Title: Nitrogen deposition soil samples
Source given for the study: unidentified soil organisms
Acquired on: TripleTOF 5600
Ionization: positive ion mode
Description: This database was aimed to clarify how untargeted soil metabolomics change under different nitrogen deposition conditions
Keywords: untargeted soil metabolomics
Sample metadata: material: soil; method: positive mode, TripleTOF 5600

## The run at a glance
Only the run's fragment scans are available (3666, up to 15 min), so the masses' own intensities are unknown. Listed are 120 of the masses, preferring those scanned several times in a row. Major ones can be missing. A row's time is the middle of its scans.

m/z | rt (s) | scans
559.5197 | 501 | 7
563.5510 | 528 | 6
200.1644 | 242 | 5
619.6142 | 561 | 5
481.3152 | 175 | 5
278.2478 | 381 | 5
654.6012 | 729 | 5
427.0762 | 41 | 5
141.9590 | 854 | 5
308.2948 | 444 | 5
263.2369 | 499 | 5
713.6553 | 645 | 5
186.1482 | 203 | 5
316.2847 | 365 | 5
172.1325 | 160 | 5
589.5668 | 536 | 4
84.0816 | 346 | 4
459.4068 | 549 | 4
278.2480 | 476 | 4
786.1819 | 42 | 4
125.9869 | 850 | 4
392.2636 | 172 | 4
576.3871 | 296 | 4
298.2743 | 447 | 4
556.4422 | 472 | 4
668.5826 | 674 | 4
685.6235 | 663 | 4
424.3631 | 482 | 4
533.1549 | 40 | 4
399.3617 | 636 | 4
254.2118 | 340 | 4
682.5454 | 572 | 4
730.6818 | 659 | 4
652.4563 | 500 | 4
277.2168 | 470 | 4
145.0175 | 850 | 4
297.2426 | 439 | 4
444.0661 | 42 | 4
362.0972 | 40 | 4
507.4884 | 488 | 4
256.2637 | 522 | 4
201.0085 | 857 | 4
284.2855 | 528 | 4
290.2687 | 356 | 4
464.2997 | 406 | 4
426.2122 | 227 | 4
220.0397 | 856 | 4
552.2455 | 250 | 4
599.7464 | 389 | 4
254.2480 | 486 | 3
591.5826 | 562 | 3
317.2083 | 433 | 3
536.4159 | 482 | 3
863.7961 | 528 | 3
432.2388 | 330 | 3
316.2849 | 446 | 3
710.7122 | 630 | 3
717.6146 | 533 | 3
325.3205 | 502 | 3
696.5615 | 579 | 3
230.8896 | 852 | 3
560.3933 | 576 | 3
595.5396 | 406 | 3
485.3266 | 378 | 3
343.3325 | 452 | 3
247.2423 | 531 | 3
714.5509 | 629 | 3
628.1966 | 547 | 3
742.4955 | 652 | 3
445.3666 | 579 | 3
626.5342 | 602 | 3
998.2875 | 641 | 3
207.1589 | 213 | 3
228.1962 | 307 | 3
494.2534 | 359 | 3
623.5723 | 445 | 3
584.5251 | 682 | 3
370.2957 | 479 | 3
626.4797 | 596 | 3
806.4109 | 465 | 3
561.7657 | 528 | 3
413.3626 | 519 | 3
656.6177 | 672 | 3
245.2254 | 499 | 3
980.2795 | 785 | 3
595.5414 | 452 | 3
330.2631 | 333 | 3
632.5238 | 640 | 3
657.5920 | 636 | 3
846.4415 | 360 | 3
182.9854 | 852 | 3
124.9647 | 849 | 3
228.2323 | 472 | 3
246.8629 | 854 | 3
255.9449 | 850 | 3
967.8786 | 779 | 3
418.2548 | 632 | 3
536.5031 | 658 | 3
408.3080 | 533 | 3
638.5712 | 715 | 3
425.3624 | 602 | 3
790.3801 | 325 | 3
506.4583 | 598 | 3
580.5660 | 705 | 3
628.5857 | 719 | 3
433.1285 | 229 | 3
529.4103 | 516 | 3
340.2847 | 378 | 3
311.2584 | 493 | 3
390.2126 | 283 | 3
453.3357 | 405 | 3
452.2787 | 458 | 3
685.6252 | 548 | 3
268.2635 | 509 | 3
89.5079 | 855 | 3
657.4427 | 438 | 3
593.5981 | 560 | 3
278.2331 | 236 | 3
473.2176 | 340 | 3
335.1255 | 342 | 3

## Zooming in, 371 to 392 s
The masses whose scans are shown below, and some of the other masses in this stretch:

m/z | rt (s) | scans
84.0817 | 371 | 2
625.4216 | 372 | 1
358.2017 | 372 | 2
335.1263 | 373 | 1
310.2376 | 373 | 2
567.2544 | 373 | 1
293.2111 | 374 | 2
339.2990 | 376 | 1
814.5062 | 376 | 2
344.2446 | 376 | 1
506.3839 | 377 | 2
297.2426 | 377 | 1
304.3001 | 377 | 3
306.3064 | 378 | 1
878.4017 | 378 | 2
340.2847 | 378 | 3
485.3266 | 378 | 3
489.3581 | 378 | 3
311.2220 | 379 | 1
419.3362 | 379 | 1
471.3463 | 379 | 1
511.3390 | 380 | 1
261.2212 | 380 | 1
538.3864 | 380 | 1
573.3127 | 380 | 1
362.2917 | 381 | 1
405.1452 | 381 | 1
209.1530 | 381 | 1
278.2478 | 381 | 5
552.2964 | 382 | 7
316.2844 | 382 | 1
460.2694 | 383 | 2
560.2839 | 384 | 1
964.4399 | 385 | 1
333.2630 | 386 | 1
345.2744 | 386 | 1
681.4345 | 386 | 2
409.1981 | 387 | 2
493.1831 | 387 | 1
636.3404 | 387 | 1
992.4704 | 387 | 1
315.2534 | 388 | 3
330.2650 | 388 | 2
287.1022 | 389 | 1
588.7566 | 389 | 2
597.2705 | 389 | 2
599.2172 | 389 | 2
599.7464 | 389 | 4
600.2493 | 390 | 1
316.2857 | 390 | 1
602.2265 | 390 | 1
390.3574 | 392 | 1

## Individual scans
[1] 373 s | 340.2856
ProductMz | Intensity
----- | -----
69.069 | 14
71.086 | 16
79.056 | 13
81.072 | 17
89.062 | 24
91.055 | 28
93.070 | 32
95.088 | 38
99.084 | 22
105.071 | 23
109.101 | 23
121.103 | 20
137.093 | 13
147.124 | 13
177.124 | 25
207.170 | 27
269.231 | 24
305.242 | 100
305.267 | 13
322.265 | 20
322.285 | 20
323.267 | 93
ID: The ion is C20H38NO3+. Much of the strong signal is not assigned to this ion.

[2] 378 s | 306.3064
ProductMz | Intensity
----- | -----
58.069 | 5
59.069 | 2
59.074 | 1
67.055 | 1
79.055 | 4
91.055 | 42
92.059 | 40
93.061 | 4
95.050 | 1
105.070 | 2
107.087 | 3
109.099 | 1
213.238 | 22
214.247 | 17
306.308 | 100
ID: Best ion formula, uncertain: C21H38N+. The selected precursor is its M+2 isotope peak.

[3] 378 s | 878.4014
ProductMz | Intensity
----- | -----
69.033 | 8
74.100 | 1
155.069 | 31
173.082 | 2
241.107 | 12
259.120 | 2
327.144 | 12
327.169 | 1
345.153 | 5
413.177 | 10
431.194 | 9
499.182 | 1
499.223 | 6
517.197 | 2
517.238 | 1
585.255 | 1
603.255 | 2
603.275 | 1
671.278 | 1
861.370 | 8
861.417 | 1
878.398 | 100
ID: Best ion formula, uncertain: C40H64NO20+. Confidence 0.58.
Annotated peaks:
  69.033 = C4H5O+
  155.069 = C8H11O3+
  173.082 = C8H13O4+
  241.107 = C12H17O5+
  327.144 = C16H23O7+
  345.153 = C16H25O8+
  861.370 = C40H61O20+ (loss of NH3)
  878.398 = C40H64NO20+ precursor

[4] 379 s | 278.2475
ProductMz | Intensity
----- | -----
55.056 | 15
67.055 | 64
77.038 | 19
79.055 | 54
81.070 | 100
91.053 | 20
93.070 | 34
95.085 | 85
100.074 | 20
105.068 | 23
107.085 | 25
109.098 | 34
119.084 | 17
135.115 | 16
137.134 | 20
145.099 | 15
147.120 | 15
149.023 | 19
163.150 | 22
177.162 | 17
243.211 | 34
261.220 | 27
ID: The ion is C18H32NO+. Confidence 0.98.
Annotated peaks:
  67.055 = C5H7+
  77.038 = C6H5+
  79.055 = C6H7+ (loss of C12H25NO)
  81.070 = C6H9+ (loss of C12H23NO)
  91.053 = C7H7+ (loss of C11H25NO)
  93.070 = C7H9+ (loss of C11H23NO)
  95.085 = C7H11+ (loss of C11H21NO)
  107.085 = C8H11+ (loss of C10H21NO)
  243.211 = C18H27+ (loss of H2O + NH3)
  261.220 = C18H29O+ (loss of NH3)

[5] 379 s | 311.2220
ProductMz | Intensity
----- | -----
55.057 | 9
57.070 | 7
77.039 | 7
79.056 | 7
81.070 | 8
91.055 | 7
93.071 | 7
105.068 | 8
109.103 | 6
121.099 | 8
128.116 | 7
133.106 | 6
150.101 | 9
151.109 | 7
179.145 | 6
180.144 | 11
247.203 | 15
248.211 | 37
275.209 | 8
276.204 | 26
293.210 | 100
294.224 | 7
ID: C18H31O4+; most likely C18H30O4 as [M+H]+. No structure assigned. Confidence 0.73.
Annotated peaks:
  57.070 = C4H9+
  77.039 = C6H5+
  81.070 = C6H9+
  91.055 = C7H7+
  293.210 = C18H29O3+ (loss of H2O)

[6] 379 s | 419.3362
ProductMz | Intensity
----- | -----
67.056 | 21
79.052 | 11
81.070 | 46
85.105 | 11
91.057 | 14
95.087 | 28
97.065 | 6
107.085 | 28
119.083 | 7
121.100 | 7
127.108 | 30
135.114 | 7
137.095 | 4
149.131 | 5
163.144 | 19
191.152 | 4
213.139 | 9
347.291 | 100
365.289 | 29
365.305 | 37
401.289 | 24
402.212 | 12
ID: Best ion formula, uncertain: C23H47O6+. This scan alone may not settle the call.

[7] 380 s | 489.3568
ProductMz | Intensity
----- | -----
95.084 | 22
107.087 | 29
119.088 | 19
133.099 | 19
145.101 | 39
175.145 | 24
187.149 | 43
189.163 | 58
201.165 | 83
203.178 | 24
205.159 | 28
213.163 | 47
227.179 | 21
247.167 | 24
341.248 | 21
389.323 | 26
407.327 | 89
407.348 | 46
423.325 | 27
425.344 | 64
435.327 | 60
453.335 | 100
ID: C30H49O5+; most likely C30H48O5 as [M+H]+. No structure assigned. Confidence 0.94. Likely class: Prenol lipids.
Annotated peaks:
  95.084 = C7H11+
  107.087 = C8H11+
  145.101 = C11H13+
  187.149 = C14H19+
  189.163 = C14H21+
  201.165 = C15H21+
  203.178 = C15H23+
  205.159 = C14H21O+
  213.163 = C16H21+
  227.179 = C17H23+
  341.248 = C23H33O2+ (loss of C7H16O3)
  389.323 = C29H41+
  423.325 = C29H43O2+
  425.344 = C29H45O2+ (loss of CH2O2 + H2O)
  435.327 = C30H43O2+ (loss of 3 H2O)
  453.335 = C30H45O3+ (loss of 2 H2O)

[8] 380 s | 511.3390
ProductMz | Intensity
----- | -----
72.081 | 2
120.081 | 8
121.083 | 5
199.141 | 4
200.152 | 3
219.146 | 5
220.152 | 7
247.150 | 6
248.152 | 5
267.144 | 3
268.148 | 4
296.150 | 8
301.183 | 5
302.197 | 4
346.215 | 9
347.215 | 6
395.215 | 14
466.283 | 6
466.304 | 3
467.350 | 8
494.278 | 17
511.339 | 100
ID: Comes out with scan 7, and together they fit one molecule, C30H48O5, as [M+H]+ there and [M+Na]+ here. From this scan alone: Precursor loses CO2 to 467.350, C2H7N to 466.283. By mass alone: 120.081 C8H10N+, 72.081 C4H10N+. No confident formula. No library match.

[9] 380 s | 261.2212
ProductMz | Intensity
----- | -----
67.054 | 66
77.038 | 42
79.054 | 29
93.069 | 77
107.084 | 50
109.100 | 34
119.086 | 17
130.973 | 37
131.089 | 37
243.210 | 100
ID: The ion is C18H29O+. Confidence 0.99.
Annotated peaks:
  67.054 = C5H7+ (loss of C13H22O)
  77.038 = C6H5+ (loss of C12H24O)
  79.054 = C6H7+ (loss of C12H22O)
  93.069 = C7H9+ (loss of C11H20O)
  109.100 = C8H13+ (loss of C10H16O)
  119.086 = C9H11+ (loss of C9H18O)
  243.210 = C18H27+ (loss of H2O)

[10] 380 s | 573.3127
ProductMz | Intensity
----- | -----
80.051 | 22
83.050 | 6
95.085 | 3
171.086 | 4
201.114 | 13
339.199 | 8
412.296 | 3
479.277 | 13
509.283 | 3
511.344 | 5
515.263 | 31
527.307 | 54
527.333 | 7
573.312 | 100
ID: Precursor loses CH2O2 to 527.307. By mass alone: 171.086 C6H11N4O2+, 95.085 C7H11+, 83.050 C5H7O+, 80.051 C5H6N+. Ranked ion formulas (unconfirmed): C26H45N4O10+ 0.20; C27H49N4O5S2+ 0.09. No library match.

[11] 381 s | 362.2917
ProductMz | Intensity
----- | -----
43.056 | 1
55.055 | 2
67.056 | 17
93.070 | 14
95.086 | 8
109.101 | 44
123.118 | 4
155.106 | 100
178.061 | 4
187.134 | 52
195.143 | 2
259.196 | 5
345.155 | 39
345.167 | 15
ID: Ranked ion formulas (unconfirmed): C19H40NO5+ 0.51. Under C19H40NO5+: fragment formulas: 187.134 C10H19O3+, 155.106 C9H15O2+, 109.101 C8H13+, 95.086 C7H11+, 93.070 C7H9+. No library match.

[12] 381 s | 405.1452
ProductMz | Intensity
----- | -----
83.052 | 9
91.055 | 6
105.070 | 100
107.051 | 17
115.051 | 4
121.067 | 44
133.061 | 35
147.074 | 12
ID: By mass alone: 105.070 C8H9+, 91.055 C7H7+. No confident formula. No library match.

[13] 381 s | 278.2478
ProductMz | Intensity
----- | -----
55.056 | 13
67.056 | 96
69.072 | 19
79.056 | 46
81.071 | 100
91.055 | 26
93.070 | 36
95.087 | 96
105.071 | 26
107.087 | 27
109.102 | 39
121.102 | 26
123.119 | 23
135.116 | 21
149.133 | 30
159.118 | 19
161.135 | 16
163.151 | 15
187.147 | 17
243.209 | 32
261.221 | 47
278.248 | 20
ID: The ion is C18H32NO+. Another ion of the same compound would help confirm this.

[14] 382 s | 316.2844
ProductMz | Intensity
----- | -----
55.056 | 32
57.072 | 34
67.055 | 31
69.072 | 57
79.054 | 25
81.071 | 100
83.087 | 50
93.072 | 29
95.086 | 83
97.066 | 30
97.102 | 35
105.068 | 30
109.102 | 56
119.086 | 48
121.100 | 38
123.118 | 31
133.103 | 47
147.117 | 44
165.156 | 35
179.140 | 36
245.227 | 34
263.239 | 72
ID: C18H38NO3+; most likely C18H34O3 as [M+NH4]+. No structure assigned. Confidence 0.77.
Annotated peaks:
  67.055 = C5H7+
  79.054 = C6H7+
  81.071 = C6H9+
  95.086 = C7H11+
  97.066 = C6H9O+
  97.102 = C7H13+
  109.102 = C8H13+
  119.086 = C9H11+
  121.100 = C9H13+
  123.118 = C9H15+
  147.117 = C11H15+
  245.227 = C18H29+

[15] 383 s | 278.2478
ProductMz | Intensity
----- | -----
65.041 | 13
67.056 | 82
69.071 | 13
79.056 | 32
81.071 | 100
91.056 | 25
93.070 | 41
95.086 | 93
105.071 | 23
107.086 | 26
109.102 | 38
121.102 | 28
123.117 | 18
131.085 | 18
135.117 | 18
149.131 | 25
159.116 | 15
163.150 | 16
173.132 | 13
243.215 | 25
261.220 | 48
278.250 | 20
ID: The ion is C18H32NO+. Confidence 0.98. Likely class: Fatty Acyls.
Annotated peaks:
  69.071 = C5H9+
  81.071 = C6H9+ (loss of C12H23NO)
  93.070 = C7H9+ (loss of C11H23NO)
  95.086 = C7H11+ (loss of C11H21NO)
  105.071 = C8H9+ (loss of C10H23NO)
  107.086 = C8H11+ (loss of C10H21NO)
  109.102 = C8H13+ (loss of C10H19NO)
  121.102 = C9H13+ (loss of C9H19NO)
  123.117 = C9H15+ (loss of C9H17NO)
  131.085 = C10H11+
  135.117 = C10H15+ (loss of C8H17NO)
  261.220 = C18H29O+ (loss of NH3)
  278.250 = C18H32NO+ precursor

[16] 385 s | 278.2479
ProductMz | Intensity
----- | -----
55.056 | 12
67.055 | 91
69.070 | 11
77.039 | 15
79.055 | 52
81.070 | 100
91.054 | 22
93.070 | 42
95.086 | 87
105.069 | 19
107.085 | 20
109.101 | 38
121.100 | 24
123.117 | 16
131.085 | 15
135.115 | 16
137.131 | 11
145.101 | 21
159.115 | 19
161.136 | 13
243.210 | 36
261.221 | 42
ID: The ion is C18H32NO+. Confidence 0.98. Likely class: Fatty Acyls.
Annotated peaks:
  67.055 = C5H7+
  69.070 = C5H9+
  77.039 = C6H5+
  79.055 = C6H7+ (loss of C12H25NO)
  81.070 = C6H9+ (loss of C12H23NO)
  91.054 = C7H7+ (loss of C11H25NO)
  93.070 = C7H9+ (loss of C11H23NO)
  95.086 = C7H11+ (loss of C11H21NO)
  105.069 = C8H9+ (loss of C10H23NO)
  107.085 = C8H11+ (loss of C10H21NO)
  109.101 = C8H13+ (loss of C10H19NO)
  121.100 = C9H13+ (loss of C9H19NO)
  123.117 = C9H15+ (loss of C9H17NO)
  131.085 = C10H11+
  145.101 = C11H13+
  243.210 = C18H27+ (loss of H2O + NH3)
  261.221 = C18H29O+ (loss of NH3)

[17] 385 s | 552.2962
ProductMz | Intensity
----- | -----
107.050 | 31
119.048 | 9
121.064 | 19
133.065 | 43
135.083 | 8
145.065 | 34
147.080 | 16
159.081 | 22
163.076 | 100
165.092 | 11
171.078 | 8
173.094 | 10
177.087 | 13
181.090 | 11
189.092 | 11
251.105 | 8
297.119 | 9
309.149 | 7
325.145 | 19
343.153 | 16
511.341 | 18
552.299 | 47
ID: Best ion formula, uncertain: C32H42NO7+. Confidence 0.80.
Annotated peaks:
  107.050 = C7H7O+
  119.048 = C8H7O+
  121.064 = C8H9O+
  133.065 = C9H9O+
  145.065 = C10H9O+
  147.080 = C10H11O+
  159.081 = C11H11O+
  163.076 = C10H11O2+
  165.092 = C10H13O2+
  189.092 = C12H13O2+
  251.105 = C17H15O2+
  309.149 = C20H21O3+
  325.145 = C20H21O4+
  343.153 = C20H23O5+
  552.299 = C32H42NO7+ precursor

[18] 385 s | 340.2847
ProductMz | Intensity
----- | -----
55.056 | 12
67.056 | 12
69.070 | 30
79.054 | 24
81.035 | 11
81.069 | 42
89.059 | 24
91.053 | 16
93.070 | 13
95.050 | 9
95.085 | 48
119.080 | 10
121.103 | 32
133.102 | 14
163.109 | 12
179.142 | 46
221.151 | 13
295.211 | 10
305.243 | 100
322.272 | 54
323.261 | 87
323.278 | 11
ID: The ion is C20H38NO3+. This scan alone may not settle the call.

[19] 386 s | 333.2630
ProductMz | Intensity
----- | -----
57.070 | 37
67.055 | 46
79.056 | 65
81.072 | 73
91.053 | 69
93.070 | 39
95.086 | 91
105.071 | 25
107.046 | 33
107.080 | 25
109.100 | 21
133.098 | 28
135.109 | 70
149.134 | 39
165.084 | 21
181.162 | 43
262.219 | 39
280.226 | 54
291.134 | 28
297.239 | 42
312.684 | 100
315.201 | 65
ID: Best ion formula, uncertain: C18H37O5+. Another ion of the same compound would help confirm this.

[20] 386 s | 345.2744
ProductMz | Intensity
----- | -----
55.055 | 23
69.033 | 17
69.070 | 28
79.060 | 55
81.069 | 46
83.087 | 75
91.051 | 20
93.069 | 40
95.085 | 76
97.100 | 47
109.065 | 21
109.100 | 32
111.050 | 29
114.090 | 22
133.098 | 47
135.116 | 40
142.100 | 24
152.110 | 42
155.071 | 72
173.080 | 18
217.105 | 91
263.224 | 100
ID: By mass alone: 95.085 C7H11+, 81.069 C6H9+, 69.070 C5H9+, 55.055 C4H7+. No confident formula. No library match.

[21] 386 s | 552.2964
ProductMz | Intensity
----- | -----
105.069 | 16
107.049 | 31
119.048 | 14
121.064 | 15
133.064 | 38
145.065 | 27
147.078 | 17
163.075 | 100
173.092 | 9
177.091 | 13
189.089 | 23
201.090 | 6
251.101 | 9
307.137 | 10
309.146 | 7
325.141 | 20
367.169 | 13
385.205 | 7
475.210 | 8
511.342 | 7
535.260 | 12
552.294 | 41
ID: Best ion formula, uncertain: C32H42NO7+. Confidence 0.80.
Annotated peaks:
  105.069 = C8H9+
  107.049 = C7H7O+
  119.048 = C8H7O+
  121.064 = C8H9O+
  133.064 = C9H9O+
  145.065 = C10H9O+
  163.075 = C10H11O2+
  177.091 = C11H13O2+
  201.090 = C13H13O2+
  475.210 = C29H31O6+
  552.294 = C32H42NO7+ precursor

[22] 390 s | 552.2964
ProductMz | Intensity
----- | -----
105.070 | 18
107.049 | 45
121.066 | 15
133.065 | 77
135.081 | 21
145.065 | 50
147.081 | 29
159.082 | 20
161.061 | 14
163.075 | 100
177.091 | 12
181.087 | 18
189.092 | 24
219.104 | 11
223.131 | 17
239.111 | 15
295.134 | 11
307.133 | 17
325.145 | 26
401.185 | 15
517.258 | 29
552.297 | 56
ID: Best ion formula, uncertain: C32H42NO7+. Confidence 0.80.
Annotated peaks:
  105.070 = C8H9+
  107.049 = C7H7O+
  133.065 = C9H9O+
  135.081 = C9H11O+
  145.065 = C10H9O+
  147.081 = C10H11O+
  161.061 = C10H9O2+
  163.075 = C10H11O2+
  177.091 = C11H13O2+
  181.087 = C10H13O3+
  189.092 = C12H13O2+
  219.104 = C16H13N+•
  295.134 = C19H19O3+
  307.133 = C20H19O3+
  325.145 = C20H21O4+
  401.185 = C22H27NO6+•
  517.258 = C32H37O6+ (loss of H2O + NH3)
  552.297 = C32H42NO7+ precursor

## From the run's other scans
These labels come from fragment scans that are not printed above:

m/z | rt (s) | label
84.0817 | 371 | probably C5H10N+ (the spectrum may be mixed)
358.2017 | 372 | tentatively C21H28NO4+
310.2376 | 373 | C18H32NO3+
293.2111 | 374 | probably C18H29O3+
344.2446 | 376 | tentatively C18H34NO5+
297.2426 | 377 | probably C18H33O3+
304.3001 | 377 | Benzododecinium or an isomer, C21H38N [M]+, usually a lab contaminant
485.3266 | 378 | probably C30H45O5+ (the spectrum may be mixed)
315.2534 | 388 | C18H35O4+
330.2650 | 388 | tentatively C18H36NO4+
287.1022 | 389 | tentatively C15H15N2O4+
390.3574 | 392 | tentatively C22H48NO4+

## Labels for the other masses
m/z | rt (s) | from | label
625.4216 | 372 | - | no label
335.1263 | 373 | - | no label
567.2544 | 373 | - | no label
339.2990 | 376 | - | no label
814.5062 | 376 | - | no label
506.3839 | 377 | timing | probably [M+NH4]+ of the molecule that gives 489.3581 (C30H48O5)
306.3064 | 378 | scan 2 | perhaps an isotope peak of C21H38N+
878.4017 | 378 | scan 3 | tentatively C40H64NO20+
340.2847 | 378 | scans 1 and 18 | probably C20H38NO3+ (the spectrum may be mixed)
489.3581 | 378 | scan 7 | probably C30H48O5 [M+H]+
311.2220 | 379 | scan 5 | probably C18H30O4 [M+H]+
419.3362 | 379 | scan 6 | tentatively C23H47O6+
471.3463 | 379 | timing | probably [M+H-H2O]+ of the molecule that gives 489.3581 (C30H48O5)
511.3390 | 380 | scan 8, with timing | probably [M+Na]+ of the molecule that gives 489.3581 (C30H48O5)
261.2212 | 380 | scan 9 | C18H29O+
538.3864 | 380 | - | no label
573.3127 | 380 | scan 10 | no label
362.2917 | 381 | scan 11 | no label
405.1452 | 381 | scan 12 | no label
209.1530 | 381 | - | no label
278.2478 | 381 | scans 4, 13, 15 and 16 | C18H32NO+
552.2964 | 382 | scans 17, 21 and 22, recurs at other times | tentatively C32H42NO7+ (perhaps background, or a peak's tail)
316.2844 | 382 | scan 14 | probably C18H34O3 [M+NH4]+
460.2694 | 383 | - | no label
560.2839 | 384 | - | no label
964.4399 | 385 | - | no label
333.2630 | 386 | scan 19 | tentatively C18H37O5+
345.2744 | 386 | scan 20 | no label
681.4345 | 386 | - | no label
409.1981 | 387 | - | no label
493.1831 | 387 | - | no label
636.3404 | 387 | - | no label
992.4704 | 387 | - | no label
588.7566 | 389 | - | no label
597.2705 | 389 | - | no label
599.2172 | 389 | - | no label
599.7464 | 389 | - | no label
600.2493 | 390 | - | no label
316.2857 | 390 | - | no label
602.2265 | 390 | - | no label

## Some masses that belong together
- At 378 s, 4 masses probably come from one molecule, C30H48O5: 489.3581 [M+H]+, 511.3390 [M+Na]+, 506.3839 [M+NH4]+ and 471.3463 [M+H-H2O]+.